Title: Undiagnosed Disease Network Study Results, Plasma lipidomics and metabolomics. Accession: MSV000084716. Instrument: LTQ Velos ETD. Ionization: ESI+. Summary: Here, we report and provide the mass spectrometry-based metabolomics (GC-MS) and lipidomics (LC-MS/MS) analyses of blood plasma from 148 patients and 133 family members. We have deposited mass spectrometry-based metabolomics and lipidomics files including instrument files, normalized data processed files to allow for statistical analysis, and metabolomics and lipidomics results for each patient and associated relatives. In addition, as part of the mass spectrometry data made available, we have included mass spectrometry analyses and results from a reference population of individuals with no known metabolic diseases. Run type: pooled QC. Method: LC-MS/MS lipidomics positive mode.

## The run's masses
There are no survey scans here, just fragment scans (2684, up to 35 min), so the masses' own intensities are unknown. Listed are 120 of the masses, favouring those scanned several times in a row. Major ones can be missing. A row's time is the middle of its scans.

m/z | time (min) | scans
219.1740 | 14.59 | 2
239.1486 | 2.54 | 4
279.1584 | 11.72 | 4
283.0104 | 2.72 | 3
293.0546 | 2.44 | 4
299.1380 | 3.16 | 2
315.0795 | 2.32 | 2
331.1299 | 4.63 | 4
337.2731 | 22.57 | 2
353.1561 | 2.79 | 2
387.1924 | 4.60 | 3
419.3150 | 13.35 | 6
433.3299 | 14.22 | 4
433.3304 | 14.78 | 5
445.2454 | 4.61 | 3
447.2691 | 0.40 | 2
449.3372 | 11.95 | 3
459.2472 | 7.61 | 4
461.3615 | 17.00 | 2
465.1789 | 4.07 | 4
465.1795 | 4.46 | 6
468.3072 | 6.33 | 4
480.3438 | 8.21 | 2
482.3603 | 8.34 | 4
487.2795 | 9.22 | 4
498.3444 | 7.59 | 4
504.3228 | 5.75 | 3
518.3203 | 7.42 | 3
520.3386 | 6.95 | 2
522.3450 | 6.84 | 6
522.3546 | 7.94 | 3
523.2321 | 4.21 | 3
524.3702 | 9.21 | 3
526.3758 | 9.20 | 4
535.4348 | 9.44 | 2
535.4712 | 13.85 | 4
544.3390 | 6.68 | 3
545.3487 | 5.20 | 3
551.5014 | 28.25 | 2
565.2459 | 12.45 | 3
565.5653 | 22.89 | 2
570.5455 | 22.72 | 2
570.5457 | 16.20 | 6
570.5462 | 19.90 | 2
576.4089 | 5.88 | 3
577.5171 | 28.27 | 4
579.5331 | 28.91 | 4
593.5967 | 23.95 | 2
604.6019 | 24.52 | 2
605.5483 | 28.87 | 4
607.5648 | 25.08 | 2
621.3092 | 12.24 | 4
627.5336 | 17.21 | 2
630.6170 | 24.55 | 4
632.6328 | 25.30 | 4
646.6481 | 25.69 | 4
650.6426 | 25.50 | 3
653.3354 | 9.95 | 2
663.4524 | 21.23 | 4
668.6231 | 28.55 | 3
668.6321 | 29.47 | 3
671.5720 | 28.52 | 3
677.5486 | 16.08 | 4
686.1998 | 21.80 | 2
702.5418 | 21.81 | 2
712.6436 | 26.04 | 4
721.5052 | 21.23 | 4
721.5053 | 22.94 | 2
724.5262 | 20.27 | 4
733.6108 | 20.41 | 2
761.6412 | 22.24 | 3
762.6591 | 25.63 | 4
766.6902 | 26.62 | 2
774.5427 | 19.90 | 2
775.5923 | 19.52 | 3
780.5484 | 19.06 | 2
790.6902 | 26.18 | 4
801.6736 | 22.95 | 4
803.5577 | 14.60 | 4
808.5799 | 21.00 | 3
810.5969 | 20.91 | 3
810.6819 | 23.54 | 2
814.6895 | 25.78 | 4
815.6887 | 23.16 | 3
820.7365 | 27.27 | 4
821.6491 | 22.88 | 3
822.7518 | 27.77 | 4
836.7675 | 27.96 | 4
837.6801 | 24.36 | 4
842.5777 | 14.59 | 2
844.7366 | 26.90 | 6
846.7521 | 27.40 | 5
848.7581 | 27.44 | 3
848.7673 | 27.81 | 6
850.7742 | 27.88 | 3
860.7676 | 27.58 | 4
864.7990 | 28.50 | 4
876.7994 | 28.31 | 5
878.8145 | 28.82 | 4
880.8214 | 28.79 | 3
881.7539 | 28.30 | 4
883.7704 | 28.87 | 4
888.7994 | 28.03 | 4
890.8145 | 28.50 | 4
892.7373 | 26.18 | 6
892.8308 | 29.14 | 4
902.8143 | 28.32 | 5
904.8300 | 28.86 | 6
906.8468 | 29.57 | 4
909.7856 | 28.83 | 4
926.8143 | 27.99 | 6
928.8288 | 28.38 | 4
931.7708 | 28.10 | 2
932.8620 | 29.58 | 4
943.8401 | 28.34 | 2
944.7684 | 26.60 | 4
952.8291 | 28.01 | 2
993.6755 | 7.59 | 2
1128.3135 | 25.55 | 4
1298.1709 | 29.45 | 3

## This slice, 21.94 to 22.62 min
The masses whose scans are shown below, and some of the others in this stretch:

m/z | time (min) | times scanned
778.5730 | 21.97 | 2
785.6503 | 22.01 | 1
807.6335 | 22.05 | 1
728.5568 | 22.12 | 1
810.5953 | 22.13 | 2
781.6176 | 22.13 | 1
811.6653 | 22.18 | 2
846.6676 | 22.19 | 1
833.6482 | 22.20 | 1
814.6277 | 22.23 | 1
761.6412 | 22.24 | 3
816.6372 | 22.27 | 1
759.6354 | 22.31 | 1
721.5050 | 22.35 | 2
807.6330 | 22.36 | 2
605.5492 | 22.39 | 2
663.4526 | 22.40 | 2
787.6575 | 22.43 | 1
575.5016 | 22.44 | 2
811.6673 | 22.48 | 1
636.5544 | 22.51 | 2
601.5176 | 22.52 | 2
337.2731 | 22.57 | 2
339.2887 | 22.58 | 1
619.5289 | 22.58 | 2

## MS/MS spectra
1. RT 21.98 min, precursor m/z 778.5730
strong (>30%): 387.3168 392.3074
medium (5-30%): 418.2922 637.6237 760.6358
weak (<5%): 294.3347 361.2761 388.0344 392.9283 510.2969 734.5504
Composition C45H81NO7P+; not identified further. A better scan would help confirm this. Confidence 0.96.

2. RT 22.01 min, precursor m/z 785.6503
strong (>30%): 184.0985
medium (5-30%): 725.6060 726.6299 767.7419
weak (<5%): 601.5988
Likely formula C45H89N2O6P ([M+H]+, ion C45H90N2O6P+). Confidence 0.84.
Fragment ions:
- 184.0985 C12H12N2+•

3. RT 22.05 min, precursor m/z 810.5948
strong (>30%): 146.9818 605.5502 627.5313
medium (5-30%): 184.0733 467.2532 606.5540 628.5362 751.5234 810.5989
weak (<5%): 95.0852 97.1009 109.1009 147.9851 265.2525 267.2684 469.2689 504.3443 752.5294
Ion formula probably C44H86NNaO8P+. A better scan would help confirm this. Confidence 0.87.
Fragment ions:
- 146.9818 C2H5NaO4P+
- 467.2532 C23H41NaO6P+
- 605.5502 C39H73O4+
- 751.5234 C41H77NaO8P+ (C3H9N lost)
- 810.5989 C44H86NNaO8P+ precursor

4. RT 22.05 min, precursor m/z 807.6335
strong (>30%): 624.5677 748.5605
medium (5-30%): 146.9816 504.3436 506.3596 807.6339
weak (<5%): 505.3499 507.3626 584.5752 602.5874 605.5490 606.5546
Elutes with scan 2, and the two masses fit one molecule, C45H89N2O6P, as [M+H]+ there and [M+Na]+ here. A weak lead: SM 40:2;O2, C45H89N2O6P, [M+Na]+. Confidence 0.50.
Fragment ions:
- 146.9816 C2H5NaO4P+
- 748.5605 C42H80NNaO6P+ (C3H9N lost)
- 807.6339 C45H89N2NaO6P+ precursor

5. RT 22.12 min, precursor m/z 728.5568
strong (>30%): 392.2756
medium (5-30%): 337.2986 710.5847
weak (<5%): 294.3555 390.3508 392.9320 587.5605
Ion formula probably C41H79NO7P+.

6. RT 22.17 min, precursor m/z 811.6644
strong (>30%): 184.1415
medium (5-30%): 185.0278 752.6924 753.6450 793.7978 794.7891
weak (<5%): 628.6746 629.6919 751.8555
Composition C47H92N2O6P+; not identified further. A better scan would help confirm this. Much of the strong signal is not assigned to this ion.

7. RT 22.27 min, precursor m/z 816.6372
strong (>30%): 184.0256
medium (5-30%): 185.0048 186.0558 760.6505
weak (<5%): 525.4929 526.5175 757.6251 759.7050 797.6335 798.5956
Ion formula probably C46H89NO8P+. What was isolated is the M+2 isotope of that ion.

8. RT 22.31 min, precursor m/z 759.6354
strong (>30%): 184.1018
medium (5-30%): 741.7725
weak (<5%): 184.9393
Ion formula probably C43H88N2O6P+. A better scan would help confirm this. Confidence 0.71.

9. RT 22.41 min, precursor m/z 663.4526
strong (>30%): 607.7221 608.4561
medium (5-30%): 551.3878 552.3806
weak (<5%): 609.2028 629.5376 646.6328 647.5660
Ion formula probably C42H64O4P+. A better scan would help confirm this. Much of the strong signal is not assigned to this ion.

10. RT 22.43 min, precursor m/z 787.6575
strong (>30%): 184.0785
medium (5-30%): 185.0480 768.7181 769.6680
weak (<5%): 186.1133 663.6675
Ion formula probably C45H90N2O6P+. What was isolated is the M+2 isotope of that ion.

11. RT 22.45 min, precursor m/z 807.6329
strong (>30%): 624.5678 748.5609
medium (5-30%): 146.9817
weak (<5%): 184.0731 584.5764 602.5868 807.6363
A weak lead: SM 40:2;O2, C45H89N2O6P, [M+Na]+. Confidence 0.51.
Fragment ions:
- 146.9817 C2H5NaO4P+
- 748.5609 C42H80NNaO6P+ (C3H9N lost)
- 807.6363 C45H89N2NaO6P+ precursor

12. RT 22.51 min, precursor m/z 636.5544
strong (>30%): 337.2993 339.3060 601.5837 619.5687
Ion formula probably C39H74NO5+. A better scan would help confirm this. Much of the strong signal is not assigned to this ion.

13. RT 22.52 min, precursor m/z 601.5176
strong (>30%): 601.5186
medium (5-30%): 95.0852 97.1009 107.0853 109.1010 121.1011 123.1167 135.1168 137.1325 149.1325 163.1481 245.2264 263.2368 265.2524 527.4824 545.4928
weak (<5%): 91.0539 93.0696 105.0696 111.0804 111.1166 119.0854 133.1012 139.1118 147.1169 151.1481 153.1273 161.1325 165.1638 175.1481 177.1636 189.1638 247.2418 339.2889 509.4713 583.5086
Ion formula probably C39H69O4+. Confidence 0.85.
Fragment ions:
- 91.0539 C7H7+
- 93.0696 C7H9+
- 95.0852 C7H11+
- 97.1009 C7H13+
- 105.0696 C8H9+
- 107.0853 C8H11+
- 109.1010 C8H13+
- 111.0804 C7H11O+
- 111.1166 C8H15+
- 119.0854 C9H11+
- 121.1011 C9H13+
- 123.1167 C9H15+
- 133.1012 C10H13+
- 135.1168 C10H15+
- 137.1325 C10H17+
- 139.1118 C9H15O+
- 147.1169 C11H15+
- 149.1325 C11H17+
- 151.1481 C11H19+
- 153.1273 C10H17O+
- 161.1325 C12H17+
- 163.1481 C12H19+
- 165.1638 C12H21+
- 175.1481 C13H19+
- 177.1636 C13H21+
- 189.1638 C14H21+
- 245.2264 C18H29+
- 247.2418 C18H31+
- 263.2368 C18H31O+
- 265.2524 C18H33O+
- 339.2889 C21H39O3+
- 509.4713 C36H61O+ (C3H8O3 lost)
- 527.4824 C36H63O2+ (C3H6O2 lost)
- 545.4928 C36H65O3+ (C3H4O lost)
- 583.5086 C39H67O3+ (H2O lost)
- 601.5186 C39H69O4+ precursor

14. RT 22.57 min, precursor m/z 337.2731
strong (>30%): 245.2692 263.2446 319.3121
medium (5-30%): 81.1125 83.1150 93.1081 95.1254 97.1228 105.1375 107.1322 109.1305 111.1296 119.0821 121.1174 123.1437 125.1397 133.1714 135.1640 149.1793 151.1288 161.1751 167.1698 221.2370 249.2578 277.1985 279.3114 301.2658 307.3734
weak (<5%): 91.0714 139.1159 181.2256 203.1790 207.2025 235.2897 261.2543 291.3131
Ion formula probably C21H37O3+. A better scan would help confirm this. Much of the strong signal is not assigned to this ion.

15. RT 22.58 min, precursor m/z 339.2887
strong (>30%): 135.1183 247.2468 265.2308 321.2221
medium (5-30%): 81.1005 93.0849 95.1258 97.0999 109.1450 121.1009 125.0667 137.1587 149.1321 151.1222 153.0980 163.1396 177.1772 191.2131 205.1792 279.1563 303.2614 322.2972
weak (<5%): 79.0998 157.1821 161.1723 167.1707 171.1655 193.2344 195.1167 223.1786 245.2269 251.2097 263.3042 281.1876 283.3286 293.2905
Small ions: 149.1321 C11H17+, 121.1009 C9H13+.

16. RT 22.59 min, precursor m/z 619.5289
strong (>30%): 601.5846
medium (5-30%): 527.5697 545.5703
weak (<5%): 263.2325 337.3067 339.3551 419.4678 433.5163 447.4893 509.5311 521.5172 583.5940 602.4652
Likely inorganic or metal-containing ion. Confidence 0.80.

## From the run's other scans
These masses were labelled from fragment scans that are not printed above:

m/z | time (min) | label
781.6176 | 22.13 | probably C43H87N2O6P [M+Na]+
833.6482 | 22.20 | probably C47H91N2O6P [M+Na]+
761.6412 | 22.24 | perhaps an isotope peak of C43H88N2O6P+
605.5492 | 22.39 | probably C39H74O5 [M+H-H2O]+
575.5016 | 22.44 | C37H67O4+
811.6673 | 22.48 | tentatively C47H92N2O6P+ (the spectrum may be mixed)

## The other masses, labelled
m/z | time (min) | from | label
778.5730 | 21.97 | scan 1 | probably C45H81NO7P+
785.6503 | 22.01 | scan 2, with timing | probably [M+H]+ of the molecule that gives 807.6335 (tentatively SM 40:2;O2)
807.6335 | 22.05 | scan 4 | tentatively SM 40:2;O2, C45H89N2O6P [M+Na]+
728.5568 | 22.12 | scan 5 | tentatively C41H79NO7P+
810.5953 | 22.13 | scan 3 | tentatively C44H86NNaO8P+
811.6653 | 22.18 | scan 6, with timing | probably [M+H]+ of the molecule that gives 833.6482 (C47H91N2O6P)
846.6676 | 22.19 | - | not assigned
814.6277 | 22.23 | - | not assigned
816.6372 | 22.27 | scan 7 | perhaps an isotope peak of C46H89NO8P+
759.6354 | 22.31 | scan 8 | tentatively C43H88N2O6P+
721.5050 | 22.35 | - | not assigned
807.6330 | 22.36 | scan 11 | tentatively SM 40:2;O2, C45H89N2O6P [M+Na]+
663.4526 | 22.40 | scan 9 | tentatively C42H64O4P+ (the spectrum may be mixed)
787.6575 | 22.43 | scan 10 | perhaps an isotope peak of C45H90N2O6P+
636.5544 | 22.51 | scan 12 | tentatively C39H74NO5+ (the spectrum may be mixed)
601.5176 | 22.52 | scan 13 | tentatively C39H69O4+
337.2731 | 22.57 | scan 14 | tentatively C21H37O3+ (the spectrum may be mixed)
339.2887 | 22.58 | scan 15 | not assigned
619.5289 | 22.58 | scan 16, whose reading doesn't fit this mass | not assigned

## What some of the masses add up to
- At 22.05 min, 2 masses probably come from one molecule, tentatively SM 40:2;O2 (C45H89N2O6P): 807.6335 [M+Na]+ and 785.6503 [M+H]+.
- At 22.20 min, 2 masses probably come from one molecule, C47H91N2O6P: 833.6482 [M+Na]+ and 811.6653 [M+H]+.